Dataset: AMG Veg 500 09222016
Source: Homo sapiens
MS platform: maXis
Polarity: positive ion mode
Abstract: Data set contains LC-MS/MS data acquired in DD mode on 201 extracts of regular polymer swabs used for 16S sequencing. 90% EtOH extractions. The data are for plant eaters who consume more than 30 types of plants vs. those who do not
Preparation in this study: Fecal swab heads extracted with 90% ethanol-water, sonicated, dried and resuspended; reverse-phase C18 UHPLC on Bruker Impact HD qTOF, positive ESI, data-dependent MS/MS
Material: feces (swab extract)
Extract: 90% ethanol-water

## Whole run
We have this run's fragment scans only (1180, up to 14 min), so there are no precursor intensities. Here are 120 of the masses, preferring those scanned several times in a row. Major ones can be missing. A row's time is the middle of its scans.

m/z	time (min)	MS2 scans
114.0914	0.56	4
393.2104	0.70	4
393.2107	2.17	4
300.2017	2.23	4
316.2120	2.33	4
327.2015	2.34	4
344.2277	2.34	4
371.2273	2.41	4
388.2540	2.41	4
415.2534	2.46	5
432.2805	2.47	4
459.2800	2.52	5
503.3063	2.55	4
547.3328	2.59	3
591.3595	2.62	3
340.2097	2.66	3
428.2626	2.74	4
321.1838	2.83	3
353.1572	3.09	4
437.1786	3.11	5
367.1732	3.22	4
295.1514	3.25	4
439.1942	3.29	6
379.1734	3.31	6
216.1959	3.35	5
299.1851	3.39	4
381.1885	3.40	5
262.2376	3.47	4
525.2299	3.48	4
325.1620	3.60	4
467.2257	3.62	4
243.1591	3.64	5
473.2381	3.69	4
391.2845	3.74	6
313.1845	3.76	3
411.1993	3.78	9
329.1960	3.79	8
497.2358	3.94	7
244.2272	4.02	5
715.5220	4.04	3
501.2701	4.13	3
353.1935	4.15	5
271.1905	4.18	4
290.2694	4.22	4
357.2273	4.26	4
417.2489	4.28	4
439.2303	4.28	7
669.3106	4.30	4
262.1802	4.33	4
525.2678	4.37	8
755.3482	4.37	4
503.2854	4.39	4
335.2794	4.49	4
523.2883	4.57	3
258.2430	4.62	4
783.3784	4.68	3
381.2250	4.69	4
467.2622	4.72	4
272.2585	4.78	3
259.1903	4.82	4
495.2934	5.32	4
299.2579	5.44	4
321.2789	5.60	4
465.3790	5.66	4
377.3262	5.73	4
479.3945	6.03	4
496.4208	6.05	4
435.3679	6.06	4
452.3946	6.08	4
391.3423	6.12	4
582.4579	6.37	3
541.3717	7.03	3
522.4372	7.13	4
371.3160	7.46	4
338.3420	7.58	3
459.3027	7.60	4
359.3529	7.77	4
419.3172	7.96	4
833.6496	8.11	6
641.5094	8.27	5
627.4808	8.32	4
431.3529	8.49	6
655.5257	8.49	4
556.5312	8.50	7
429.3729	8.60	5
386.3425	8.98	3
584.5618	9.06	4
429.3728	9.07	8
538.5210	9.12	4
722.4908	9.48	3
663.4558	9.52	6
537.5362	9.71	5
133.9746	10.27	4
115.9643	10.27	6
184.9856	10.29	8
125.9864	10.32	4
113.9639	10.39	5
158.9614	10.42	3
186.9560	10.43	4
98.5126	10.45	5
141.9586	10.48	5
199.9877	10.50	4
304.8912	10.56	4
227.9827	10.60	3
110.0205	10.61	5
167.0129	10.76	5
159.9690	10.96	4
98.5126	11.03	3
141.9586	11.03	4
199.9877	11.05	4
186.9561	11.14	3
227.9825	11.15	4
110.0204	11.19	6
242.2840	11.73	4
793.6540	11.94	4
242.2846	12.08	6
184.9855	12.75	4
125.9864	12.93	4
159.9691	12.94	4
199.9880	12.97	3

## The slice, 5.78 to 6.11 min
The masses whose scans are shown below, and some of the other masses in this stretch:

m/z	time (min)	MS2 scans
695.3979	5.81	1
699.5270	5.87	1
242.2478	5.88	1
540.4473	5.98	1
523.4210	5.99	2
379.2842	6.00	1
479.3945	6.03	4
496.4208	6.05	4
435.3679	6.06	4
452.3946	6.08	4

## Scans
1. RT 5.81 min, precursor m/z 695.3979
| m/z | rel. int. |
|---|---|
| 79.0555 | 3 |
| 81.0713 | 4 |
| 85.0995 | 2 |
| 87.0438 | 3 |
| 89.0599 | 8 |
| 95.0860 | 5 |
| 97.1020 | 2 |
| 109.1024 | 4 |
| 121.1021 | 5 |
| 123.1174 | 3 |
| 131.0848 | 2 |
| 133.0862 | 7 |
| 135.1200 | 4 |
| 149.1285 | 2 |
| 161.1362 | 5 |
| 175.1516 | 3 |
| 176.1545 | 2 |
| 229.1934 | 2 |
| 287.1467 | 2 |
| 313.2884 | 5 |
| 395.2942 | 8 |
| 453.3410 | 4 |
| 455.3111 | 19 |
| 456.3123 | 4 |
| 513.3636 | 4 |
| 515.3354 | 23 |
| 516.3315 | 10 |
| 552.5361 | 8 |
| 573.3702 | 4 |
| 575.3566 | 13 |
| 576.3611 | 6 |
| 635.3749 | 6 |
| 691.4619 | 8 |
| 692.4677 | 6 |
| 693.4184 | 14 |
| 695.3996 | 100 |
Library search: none. No confident formula. Losses from the precursor: C2H4O2 to 635.3749, C6H12O6 to 515.3354. By mass alone: 149.1285 C6H17N2O2+, 131.0848 C10H11+, 123.1174 C9H15+, 121.1021 C9H13+, 97.1020 C7H13+, 95.0860 C7H11+, 89.0599 C4H9O2+, 87.0438 C4H7O2+.

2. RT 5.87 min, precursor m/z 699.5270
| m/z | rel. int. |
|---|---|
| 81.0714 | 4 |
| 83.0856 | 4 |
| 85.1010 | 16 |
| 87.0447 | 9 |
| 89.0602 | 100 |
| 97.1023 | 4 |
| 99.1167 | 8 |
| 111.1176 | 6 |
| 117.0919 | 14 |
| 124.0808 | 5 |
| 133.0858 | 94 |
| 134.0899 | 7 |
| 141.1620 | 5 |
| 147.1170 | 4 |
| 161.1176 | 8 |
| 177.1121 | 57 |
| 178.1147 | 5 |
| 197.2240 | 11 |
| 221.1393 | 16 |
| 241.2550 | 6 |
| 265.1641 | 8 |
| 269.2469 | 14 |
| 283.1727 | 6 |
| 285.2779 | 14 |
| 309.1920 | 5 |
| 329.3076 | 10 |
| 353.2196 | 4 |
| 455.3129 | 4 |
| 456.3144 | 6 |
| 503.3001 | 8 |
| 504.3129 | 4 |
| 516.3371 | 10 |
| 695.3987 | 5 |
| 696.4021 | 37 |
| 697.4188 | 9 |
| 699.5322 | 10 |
C36H75O12+; most likely C36H74O12 as [M+H]+. No structure assigned. Estimated probability 0.92. Class: Organooxygen compounds.
Possible structures for C36H74O12 [M+H]+ (probability): CCCCCCCCCCCCCCOCCOCCOCCOCCOCCOCCOCCOCCOCCOCCOCCO 47% | something else 53%
Annotated peaks: 699.5322 precursor | 309.1920 C14H29O7+ | 285.2779 C18H37O2+ | 269.2469 C17H33O2+ | 265.1641 C12H25O6+ | 221.1393 C10H21O5+ | 177.1121 C8H17O4+ | 161.1176 C8H17O3+ | 147.1170 C11H15+ | 133.0858 C6H13O3+ | 117.0919 C6H13O2+ | 111.1176 C8H15+ | 99.1167 C7H15+ | 89.0602 C4H9O2+ | 87.0447 C4H7O2+ | 85.1010 C6H13+

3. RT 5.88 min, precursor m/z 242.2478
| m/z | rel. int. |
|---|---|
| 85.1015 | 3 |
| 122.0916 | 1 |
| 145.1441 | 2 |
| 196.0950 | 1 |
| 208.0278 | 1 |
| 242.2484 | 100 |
Ion formula C15H32NO+; adduct and structure open.

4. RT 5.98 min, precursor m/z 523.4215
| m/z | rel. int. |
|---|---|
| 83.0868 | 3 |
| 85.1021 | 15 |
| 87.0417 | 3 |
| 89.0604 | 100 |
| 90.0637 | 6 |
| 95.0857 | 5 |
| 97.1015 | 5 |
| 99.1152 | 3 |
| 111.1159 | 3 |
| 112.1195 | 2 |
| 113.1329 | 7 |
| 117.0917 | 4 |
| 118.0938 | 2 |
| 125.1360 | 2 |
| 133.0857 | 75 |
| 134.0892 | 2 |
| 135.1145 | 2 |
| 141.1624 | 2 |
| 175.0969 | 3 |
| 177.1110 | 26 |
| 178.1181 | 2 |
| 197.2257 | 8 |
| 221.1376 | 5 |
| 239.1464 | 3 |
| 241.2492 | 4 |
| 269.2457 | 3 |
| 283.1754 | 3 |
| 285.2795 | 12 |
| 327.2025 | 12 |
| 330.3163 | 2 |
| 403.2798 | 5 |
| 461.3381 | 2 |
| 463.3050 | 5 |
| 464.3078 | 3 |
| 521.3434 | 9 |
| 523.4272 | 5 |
Tentatively CCCCCCCCCCCCCCOCCOCCOCCOCCOCCOCCOCCO or a related isomer (C28H58O8, [M+H]+). Estimated probability 0.51.
Possible structures for C28H58O8 [M+H]+ (probability): CCCCCCCCCCCCCCOCCOCCOCCOCCOCCOCCOCCO 26% | something else 74%
Annotated peaks: 523.4272 precursor | 327.2025 C14H31O8+ | 285.2795 C18H37O2+ | 197.2257 C14H29+ | 117.0917 C6H13O2+ | 113.1329 C8H17+ | 97.1015 C7H13+ | 95.0857 C7H11+ | 85.1021 C6H13+

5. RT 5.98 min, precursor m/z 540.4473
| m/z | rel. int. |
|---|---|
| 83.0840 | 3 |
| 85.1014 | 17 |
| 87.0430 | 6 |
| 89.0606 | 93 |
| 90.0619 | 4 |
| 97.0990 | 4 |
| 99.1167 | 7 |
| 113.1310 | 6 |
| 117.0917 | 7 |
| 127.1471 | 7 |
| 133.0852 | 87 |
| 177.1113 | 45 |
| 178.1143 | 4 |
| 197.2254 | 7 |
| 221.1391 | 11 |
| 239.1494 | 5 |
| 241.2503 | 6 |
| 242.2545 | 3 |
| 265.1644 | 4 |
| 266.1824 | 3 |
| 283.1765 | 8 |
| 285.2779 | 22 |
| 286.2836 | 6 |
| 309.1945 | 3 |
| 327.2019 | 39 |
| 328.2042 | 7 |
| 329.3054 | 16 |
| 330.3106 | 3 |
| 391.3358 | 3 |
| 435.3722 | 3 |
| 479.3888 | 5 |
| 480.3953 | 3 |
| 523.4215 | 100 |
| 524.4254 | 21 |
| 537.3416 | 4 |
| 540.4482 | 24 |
Comes out with scan 4, and the two masses fit one molecule, C28H58O8, as [M+H]+ there and [M+NH4]+ here. Tentatively CCCCCCCCCCCCCCOCCOCCOCCOCCOCCOCCOCCO or a related isomer (C28H58O8, [M+NH4]+). Estimated probability 0.52.
Possible structures for C28H58O8 [M+NH4]+ (probability): CCCCCCCCCCCCCCOCCOCCOCCOCCOCCOCCOCCO 32% | something else 68%
Annotated peaks: 540.4482 precursor | 523.4215 C28H59O8+ | 327.2019 C14H31O8+ | 285.2779 C18H37O2+ | 283.1765 C12H27O7+ | 239.1494 C10H23O6+ | 197.2254 C14H29+ | 117.0917 C6H13O2+ | 99.1167 C7H15+ | 85.1014 C6H13+

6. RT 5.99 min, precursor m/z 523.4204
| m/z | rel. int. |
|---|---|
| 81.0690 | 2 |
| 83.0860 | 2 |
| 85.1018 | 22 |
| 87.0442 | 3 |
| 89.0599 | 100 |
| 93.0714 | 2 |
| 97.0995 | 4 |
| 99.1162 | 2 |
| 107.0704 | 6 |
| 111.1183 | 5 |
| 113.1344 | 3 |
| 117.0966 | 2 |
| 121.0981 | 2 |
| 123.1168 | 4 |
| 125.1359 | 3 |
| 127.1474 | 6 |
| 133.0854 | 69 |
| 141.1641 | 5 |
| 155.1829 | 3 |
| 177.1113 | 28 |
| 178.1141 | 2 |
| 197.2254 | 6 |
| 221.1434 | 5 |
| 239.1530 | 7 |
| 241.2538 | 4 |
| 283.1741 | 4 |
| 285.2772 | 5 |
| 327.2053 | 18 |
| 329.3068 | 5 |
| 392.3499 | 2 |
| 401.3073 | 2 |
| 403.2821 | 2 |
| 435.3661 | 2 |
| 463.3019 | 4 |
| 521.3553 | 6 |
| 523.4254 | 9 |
C28H59O8+; most likely C28H58O8 as [M+H]+. No structure assigned. Estimated probability 0.95.
Annotated peaks: 523.4254 precursor | 329.3068 C20H41O3+ | 283.1741 C12H27O7+ | 241.2538 C16H33O+ | 197.2254 C14H29+ | 141.1641 C10H21+ | 127.1474 C9H19+ | 123.1168 C9H15+ | 107.0704 C4H11O3+ | 85.1018 C6H13+

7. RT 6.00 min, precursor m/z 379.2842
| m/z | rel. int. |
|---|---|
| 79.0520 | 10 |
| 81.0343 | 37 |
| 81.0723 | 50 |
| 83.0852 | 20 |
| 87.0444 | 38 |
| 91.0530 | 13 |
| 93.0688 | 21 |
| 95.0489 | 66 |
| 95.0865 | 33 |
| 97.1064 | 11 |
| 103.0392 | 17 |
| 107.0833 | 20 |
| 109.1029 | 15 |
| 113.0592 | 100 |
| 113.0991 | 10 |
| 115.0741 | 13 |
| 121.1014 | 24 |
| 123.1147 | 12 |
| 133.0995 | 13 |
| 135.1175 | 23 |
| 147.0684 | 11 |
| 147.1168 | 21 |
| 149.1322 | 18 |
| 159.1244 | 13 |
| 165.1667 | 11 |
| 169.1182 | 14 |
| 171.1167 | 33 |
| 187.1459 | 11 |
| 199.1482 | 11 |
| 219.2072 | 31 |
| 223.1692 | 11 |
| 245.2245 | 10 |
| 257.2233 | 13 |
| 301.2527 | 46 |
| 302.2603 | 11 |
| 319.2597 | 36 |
C23H39O4+; most likely C23H38O4 as [M+H]+. No structure assigned. Estimated probability 0.82.
Possible structures for C23H38O4 [M+H]+ (probability): Persenone A, CCCCCC=CCC=CCCCCCC=CC(=O)CC(O)COC(C)=O 51% | something else 49%
Annotated peaks: 302.2603 C21H34O+• | 301.2527 C21H33O+ | 223.1692 C14H23O2+ | 199.1482 C15H19+ | 171.1167 C13H15+ | 149.1322 C11H17+ | 147.1168 C11H15+ | 135.1175 C10H15+ | 121.1014 C9H13+ | 113.0592 C6H9O2+ | 103.0392 C4H7O3+ | 95.0865 C7H11+ | 95.0489 C6H7O+ | 87.0444 C4H7O2+ | 83.0852 C6H11+ | 81.0343 C5H5O+

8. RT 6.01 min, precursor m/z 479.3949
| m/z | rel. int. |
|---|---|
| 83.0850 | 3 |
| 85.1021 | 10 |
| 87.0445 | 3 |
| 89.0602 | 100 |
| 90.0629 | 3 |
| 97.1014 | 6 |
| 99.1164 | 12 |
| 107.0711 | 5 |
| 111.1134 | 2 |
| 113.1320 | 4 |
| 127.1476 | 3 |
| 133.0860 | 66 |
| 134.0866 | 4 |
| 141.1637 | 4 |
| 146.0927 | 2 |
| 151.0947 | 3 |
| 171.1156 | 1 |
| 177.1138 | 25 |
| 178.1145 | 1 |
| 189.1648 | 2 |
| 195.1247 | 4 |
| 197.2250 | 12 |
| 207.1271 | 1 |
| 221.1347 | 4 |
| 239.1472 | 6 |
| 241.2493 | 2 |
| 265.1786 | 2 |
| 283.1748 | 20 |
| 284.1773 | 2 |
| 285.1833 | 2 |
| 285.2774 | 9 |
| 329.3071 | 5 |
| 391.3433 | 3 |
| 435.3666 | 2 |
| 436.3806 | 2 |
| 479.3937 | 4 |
Tentatively 3,6,9,12,15,18-Hexaoxadotriacontan-1-ol, CCCCCCCCCCCCCCOCCOCCOCCOCCOCCOCCO or a related isomer (C26H54O7, [M+H]+). Estimated probability 0.51.
Possible structures for C26H54O7 [M+H]+ (probability): 3,6,9,12,15,18-Hexaoxadotriacontan-1-ol, CCCCCCCCCCCCCCOCCOCCOCCOCCOCCOCCO 29% | something else 71%
Annotated peaks: 479.3937 precursor | 329.3071 C20H41O3+ | 285.2774 C18H37O2+ | 283.1748 C12H27O7+ | 113.1320 C8H17+ | 107.0711 C4H11O3+ | 99.1164 C7H15+ | 97.1014 C7H13+ | 85.1021 C6H13+

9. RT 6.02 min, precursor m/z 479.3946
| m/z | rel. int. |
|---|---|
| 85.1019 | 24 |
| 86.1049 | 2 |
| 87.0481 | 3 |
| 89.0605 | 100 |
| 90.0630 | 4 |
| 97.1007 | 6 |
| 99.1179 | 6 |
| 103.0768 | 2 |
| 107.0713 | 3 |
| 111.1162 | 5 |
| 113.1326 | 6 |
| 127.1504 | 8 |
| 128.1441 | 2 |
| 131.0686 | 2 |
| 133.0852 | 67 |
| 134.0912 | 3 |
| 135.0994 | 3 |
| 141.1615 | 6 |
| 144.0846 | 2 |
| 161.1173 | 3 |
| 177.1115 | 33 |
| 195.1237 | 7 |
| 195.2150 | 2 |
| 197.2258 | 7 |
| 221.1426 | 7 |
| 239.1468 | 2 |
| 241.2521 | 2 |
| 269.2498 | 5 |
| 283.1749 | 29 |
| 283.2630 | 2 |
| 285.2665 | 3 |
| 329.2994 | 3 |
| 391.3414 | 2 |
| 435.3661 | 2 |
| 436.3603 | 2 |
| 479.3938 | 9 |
Tentatively 3,6,9,12,15,18-Hexaoxadotriacontan-1-ol, CCCCCCCCCCCCCCOCCOCCOCCOCCOCCOCCO or a related isomer (C26H54O7, [M+H]+). Estimated probability 0.51.
Possible structures for C26H54O7 [M+H]+ (probability): 3,6,9,12,15,18-Hexaoxadotriacontan-1-ol, CCCCCCCCCCCCCCOCCOCCOCCOCCOCCOCCO 29% | something else 71%
Annotated peaks: 479.3938 precursor | 283.1749 C12H27O7+ | 197.2258 C14H29+ | 195.1237 C8H19O5+ | 113.1326 C8H17+ | 111.1162 C8H15+ | 97.1007 C7H13+ | 85.1019 C6H13+

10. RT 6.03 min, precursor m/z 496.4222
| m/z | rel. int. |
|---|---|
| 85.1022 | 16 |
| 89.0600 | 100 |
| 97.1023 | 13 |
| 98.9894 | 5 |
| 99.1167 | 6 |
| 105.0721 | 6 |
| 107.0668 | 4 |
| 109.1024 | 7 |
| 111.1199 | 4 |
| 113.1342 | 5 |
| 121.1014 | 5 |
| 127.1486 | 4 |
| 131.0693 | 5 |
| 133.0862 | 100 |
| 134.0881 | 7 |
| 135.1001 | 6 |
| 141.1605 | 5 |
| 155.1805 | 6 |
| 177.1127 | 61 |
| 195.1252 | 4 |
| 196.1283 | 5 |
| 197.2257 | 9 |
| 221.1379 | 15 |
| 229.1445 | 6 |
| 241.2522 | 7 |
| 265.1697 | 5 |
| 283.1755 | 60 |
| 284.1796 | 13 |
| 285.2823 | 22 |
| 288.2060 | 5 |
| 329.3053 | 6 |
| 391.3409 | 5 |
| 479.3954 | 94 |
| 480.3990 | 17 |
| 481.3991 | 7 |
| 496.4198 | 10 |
Elutes with scan 8, and the two masses fit one molecule, C26H54O7, as [M+H]+ there and [M+NH4]+ here. Tentatively 3,6,9,12,15,18-Hexaoxadotriacontan-1-ol, CCCCCCCCCCCCCCOCCOCCOCCOCCOCCOCCO or a related isomer (C26H54O7, [M+NH4]+). Estimated probability 0.64.
Annotated peaks: 496.4198 precursor | 479.3954 C26H55O7+ | 391.3409 C22H47O5+ | 283.1755 C12H27O7+ | 241.2522 C16H33O+ | 229.1445 C12H21O4+ | 197.2257 C14H29+ | 155.1805 C11H23+ | 121.1014 C9H13+ | 99.1167 C7H15+ | 85.1022 C6H13+

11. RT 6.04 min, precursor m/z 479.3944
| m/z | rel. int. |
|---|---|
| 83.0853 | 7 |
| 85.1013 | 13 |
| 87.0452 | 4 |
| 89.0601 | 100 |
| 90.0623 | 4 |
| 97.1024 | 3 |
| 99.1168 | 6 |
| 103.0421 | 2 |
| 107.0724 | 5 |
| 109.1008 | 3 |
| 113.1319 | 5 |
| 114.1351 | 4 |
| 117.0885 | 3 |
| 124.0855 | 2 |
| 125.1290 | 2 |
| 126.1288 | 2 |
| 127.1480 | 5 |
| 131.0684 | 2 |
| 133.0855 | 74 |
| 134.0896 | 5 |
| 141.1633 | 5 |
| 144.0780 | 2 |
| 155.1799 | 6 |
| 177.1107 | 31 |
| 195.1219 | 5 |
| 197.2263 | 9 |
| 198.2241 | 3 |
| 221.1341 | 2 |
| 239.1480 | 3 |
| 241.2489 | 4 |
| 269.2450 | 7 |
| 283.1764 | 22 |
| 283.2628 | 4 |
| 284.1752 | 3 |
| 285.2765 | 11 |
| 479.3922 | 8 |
Tentatively 3,6,9,12,15,18-Hexaoxadotriacontan-1-ol, CCCCCCCCCCCCCCOCCOCCOCCOCCOCCOCCO or a related isomer (C26H54O7, [M+H]+). Estimated probability 0.51. Class: Organooxygen compounds.
Possible structures for C26H54O7 [M+H]+ (probability): 3,6,9,12,15,18-Hexaoxadotriacontan-1-ol, CCCCCCCCCCCCCCOCCOCCOCCOCCOCCOCCO 29% | something else 71%
Annotated peaks: 479.3922 precursor | 283.1764 C12H27O7+ | 197.2263 C14H29+ | 195.1219 C8H19O5+ | 155.1799 C11H23+ | 141.1633 C10H21+ | 127.1480 C9H19+ | 113.1319 C8H17+ | 99.1168 C7H15+ | 85.1013 C6H13+ | 83.0853 C6H11+

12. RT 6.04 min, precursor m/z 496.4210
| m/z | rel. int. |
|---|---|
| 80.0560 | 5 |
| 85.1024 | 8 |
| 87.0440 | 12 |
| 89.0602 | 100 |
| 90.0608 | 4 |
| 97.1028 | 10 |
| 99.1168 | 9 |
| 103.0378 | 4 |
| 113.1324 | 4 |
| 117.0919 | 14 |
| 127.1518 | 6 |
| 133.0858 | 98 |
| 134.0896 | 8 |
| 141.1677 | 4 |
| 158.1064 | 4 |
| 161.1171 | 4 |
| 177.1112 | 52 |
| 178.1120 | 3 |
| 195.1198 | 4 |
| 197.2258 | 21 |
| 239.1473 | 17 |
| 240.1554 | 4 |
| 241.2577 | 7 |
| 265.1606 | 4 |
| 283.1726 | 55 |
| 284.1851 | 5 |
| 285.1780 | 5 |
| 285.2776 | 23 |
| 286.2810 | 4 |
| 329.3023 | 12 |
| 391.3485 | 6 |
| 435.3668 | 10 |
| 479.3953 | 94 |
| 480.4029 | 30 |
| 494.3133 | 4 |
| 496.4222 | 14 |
Comes out with scan 8, and the two masses fit one molecule, C26H54O7, as [M+H]+ there and [M+NH4]+ here. Tentatively 3,6,9,12,15,18-Hexaoxadotriacontan-1-ol, CCCCCCCCCCCCCCOCCOCCOCCOCCOCCOCCO or a related isomer (C26H54O7, [M+NH4]+). Estimated probability 0.64.
Annotated peaks: 496.4222 precursor | 479.3953 C26H55O7+ | 435.3668 C24H51O6+ | 197.2258 C14H29+ | 117.0919 C6H13O2+ | 99.1168 C7H15+ | 87.0440 C4H7O2+

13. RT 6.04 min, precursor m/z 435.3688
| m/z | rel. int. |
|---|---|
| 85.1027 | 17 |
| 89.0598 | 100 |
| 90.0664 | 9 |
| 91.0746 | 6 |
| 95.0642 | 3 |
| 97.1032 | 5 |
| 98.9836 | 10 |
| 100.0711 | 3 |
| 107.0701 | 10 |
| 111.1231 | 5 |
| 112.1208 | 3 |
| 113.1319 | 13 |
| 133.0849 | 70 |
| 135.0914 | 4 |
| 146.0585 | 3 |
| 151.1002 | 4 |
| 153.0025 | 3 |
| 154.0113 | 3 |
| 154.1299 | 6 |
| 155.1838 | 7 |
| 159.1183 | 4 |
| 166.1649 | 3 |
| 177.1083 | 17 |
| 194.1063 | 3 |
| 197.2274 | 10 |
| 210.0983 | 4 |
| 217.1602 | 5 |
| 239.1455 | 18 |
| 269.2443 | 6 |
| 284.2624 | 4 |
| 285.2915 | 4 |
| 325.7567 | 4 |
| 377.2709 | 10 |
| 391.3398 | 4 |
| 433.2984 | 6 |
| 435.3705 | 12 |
Ion formula C24H51O6+; adduct and structure open. A better scan would help confirm this.

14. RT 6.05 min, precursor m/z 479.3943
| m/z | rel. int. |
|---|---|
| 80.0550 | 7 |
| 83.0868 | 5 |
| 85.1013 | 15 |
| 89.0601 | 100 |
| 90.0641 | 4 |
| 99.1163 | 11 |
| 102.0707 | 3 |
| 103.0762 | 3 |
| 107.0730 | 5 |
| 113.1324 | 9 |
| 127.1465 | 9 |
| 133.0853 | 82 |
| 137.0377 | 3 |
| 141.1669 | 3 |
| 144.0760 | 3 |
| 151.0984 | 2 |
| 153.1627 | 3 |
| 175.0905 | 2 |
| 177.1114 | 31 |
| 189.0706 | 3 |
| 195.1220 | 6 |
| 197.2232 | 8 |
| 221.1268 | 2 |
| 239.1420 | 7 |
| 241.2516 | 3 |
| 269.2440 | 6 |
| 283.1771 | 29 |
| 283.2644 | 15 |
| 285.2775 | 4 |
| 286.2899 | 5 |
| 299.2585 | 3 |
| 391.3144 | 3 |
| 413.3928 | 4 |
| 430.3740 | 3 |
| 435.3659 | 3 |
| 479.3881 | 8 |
Tentatively 3,6,9,12,15,18-Hexaoxadotriacontan-1-ol, CCCCCCCCCCCCCCOCCOCCOCCOCCOCCOCCO or a related isomer (C26H54O7, [M+H]+). Estimated probability 0.50. Class: Organooxygen compounds.
Possible structures for C26H54O7 [M+H]+ (probability): 3,6,9,12,15,18-Hexaoxadotriacontan-1-ol, CCCCCCCCCCCCCCOCCOCCOCCOCCOCCOCCO 28% | something else 72%
Annotated peaks: 283.1771 C12H27O7+ | 195.1220 C8H19O5+ | 113.1324 C8H17+ | 99.1163 C7H15+ | 85.1013 C6H13+

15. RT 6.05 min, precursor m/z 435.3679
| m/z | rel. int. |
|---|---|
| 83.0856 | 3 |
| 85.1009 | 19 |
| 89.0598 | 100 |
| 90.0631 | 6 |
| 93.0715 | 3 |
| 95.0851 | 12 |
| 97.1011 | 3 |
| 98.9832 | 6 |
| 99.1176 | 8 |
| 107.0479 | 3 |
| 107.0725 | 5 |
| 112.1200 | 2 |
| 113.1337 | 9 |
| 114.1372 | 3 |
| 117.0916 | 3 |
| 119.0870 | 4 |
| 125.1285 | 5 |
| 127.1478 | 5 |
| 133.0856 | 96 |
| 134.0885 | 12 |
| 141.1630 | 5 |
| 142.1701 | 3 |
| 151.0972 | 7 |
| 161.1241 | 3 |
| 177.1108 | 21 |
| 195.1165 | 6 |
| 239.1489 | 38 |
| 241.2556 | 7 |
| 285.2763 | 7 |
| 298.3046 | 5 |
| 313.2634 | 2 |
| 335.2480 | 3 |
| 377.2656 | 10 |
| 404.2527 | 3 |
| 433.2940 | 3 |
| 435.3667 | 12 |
Ion formula C24H51O6+; adduct and structure open. Estimated probability 1.00.
Annotated peaks: 435.3667 precursor | 239.1489 C10H23O6+ | 151.0972 C6H15O4+ | 141.1630 C10H21+ | 127.1478 C9H19+ | 99.1176 C7H15+ | 95.0851 C7H11+ | 85.1009 C6H13+

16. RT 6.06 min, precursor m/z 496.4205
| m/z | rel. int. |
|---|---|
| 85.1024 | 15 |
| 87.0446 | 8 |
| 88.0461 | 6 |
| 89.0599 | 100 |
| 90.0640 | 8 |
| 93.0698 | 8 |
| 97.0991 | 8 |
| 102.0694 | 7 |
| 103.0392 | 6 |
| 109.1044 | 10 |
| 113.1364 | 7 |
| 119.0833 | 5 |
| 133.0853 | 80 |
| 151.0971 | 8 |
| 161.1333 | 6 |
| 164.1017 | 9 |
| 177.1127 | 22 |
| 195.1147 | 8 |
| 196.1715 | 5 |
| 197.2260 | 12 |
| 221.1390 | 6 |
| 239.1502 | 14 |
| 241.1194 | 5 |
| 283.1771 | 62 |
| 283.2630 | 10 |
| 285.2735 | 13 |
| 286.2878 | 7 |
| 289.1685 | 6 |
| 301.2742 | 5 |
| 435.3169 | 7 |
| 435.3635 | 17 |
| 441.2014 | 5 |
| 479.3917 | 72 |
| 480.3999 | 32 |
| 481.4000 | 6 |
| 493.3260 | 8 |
Elutes with scan 8, and the two masses fit one molecule, C26H54O7, as [M+H]+ there and [M+NH4]+ here. Tentatively 3,6,9,12,15,18-Hexaoxadotriacontan-1-ol, CCCCCCCCCCCCCCOCCOCCOCCOCCOCCOCCO or a related isomer (C26H54O7, [M+NH4]+). Estimated probability 0.53. Class: Organooxygen compounds.
Annotated peaks: 283.1771 C12H27O7+ | 239.1502 C10H23O6+ | 197.2260 C14H29+ | 161.1333 C12H17+ | 151.0971 C6H15O4+ | 103.0392 C4H7O3+ | 93.0698 C7H9+ | 87.0446 C4H7O2+

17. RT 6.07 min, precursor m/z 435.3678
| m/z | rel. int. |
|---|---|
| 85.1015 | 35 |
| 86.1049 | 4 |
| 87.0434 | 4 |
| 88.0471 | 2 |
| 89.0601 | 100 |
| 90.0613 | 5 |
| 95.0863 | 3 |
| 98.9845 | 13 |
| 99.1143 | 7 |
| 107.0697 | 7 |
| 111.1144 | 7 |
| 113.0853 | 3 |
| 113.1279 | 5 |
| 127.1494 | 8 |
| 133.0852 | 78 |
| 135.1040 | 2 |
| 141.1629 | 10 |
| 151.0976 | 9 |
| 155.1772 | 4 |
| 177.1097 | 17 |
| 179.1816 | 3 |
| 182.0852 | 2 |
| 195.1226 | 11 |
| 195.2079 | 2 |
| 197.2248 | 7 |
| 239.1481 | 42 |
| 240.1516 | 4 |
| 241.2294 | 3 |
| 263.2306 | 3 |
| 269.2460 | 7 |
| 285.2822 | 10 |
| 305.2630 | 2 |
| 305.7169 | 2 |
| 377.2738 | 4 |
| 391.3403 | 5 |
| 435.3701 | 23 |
Tentatively CCCCCCCCCCCCCCOCCOCCOCCOCCOCCO or a related isomer (C24H50O6, [M+H]+). Estimated probability 0.52. Class: Organooxygen compounds.
Possible structures for C24H50O6 [M+H]+ (probability): CCCCCCCCCCCCCCOCCOCCOCCOCCOCCO 42% | something else 58%
Annotated peaks: 435.3701 precursor | 391.3403 C22H47O5+ | 239.1481 C10H23O6+ | 195.1226 C8H19O5+ | 151.0976 C6H15O4+ | 141.1629 C10H21+ | 107.0697 C4H11O3+ | 85.1015 C6H13+

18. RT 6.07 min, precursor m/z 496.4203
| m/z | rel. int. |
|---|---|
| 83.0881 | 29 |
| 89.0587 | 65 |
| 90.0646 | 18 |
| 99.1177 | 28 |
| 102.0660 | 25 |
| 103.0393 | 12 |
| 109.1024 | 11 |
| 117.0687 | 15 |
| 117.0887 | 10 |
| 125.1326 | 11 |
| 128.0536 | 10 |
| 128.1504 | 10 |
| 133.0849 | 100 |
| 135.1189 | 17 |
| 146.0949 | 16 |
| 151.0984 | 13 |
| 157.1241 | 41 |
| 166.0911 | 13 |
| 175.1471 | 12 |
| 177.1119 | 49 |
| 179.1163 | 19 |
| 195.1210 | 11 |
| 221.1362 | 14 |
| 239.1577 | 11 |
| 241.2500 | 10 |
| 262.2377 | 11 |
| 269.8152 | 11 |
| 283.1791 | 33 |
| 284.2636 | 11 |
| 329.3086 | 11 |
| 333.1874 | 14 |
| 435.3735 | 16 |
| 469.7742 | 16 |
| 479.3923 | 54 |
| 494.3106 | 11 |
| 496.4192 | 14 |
Appears at about the same time as scan 8, and together they fit one molecule, C26H54O7, as [M+H]+ there and [M+NH4]+ here. So this ion is probably C26H58NO7+.

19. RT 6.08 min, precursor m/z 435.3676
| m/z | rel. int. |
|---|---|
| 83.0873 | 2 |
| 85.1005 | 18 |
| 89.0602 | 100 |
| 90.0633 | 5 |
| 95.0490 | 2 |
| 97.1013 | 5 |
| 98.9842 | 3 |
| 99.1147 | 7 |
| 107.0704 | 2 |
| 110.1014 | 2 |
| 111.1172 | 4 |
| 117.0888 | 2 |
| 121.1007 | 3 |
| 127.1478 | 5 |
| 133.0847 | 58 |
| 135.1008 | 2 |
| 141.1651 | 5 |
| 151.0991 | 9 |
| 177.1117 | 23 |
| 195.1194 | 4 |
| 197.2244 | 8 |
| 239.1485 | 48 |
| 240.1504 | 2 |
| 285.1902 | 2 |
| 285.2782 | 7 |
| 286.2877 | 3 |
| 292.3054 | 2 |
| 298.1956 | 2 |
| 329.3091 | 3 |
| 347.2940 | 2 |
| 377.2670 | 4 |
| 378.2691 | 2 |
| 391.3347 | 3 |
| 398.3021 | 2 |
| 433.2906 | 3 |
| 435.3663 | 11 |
Tentatively CCCCCCCCCCCCCCOCCOCCOCCOCCOCCO or a related isomer (C24H50O6, [M+H]+). Estimated probability 0.52. Class: Organooxygen compounds.
Possible structures for C24H50O6 [M+H]+ (probability): CCCCCCCCCCCCCCOCCOCCOCCOCCOCCO 43% | something else 57%
Annotated peaks: 435.3663 precursor | 285.2782 C18H37O2+ | 239.1485 C10H23O6+ | 127.1478 C9H19+ | 97.1013 C7H13+ | 85.1005 C6H13+

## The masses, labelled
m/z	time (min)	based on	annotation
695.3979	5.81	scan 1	no label
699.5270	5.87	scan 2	probably C36H74O12 [M+H]+
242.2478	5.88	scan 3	probably C15H32NO+
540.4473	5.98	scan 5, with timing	probably [M+NH4]+ of the molecule that gives 523.4210 (tentatively CCCCCCCCCCCCCCOCCOCCOCCOCCOCCOCCOCCO or an isomer), usually a lab contaminant
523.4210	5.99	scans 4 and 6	tentatively CCCCCCCCCCCCCCOCCOCCOCCOCCOCCOCCOCCO or an isomer, C28H58O8 [M+H]+, usually a lab contaminant
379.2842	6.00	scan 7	probably C23H38O4 [M+H]+
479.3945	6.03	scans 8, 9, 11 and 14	tentatively 3,6,9,12,15,18-Hexaoxadotriacontan-1-ol or an isomer, C26H54O7 [M+H]+, usually a lab contaminant
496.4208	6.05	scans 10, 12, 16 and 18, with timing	probably [M+NH4]+ of the molecule that gives 479.3945 (tentatively 3,6,9,12,15,18-Hexaoxadotriacontan-1-ol or an isomer), usually a lab contaminant
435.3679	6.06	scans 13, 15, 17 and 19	tentatively CCCCCCCCCCCCCCOCCOCCOCCOCCOCCO or an isomer, C24H50O6 [M+H]+, usually a lab contaminant
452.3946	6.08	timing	probably [M+NH4]+ of the molecule that gives 435.3679 (tentatively CCCCCCCCCCCCCCOCCOCCOCCOCCOCCO or an isomer), usually a lab contaminant

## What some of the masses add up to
- At 5.99 min, 2 masses probably come from one molecule, tentatively CCCCCCCCCCCCCCOCCOCCOCCOCCOCCOCCOCCO or an isomer (C28H58O8), usually a lab contaminant: 523.4210 [M+H]+ and 540.4473 [M+NH4]+.
- At 6.03 min, 2 masses probably come from one molecule, tentatively 3,6,9,12,15,18-Hexaoxadotriacontan-1-ol or an isomer (C26H54O7), usually a lab contaminant: 479.3945 [M+H]+ and 496.4208 [M+NH4]+.
- At 6.06 min, 2 masses probably come from one molecule, tentatively CCCCCCCCCCCCCCOCCOCCOCCOCCOCCO or an isomer (C24H50O6), usually a lab contaminant: 435.3679 [M+H]+ and 452.3946 [M+NH4]+.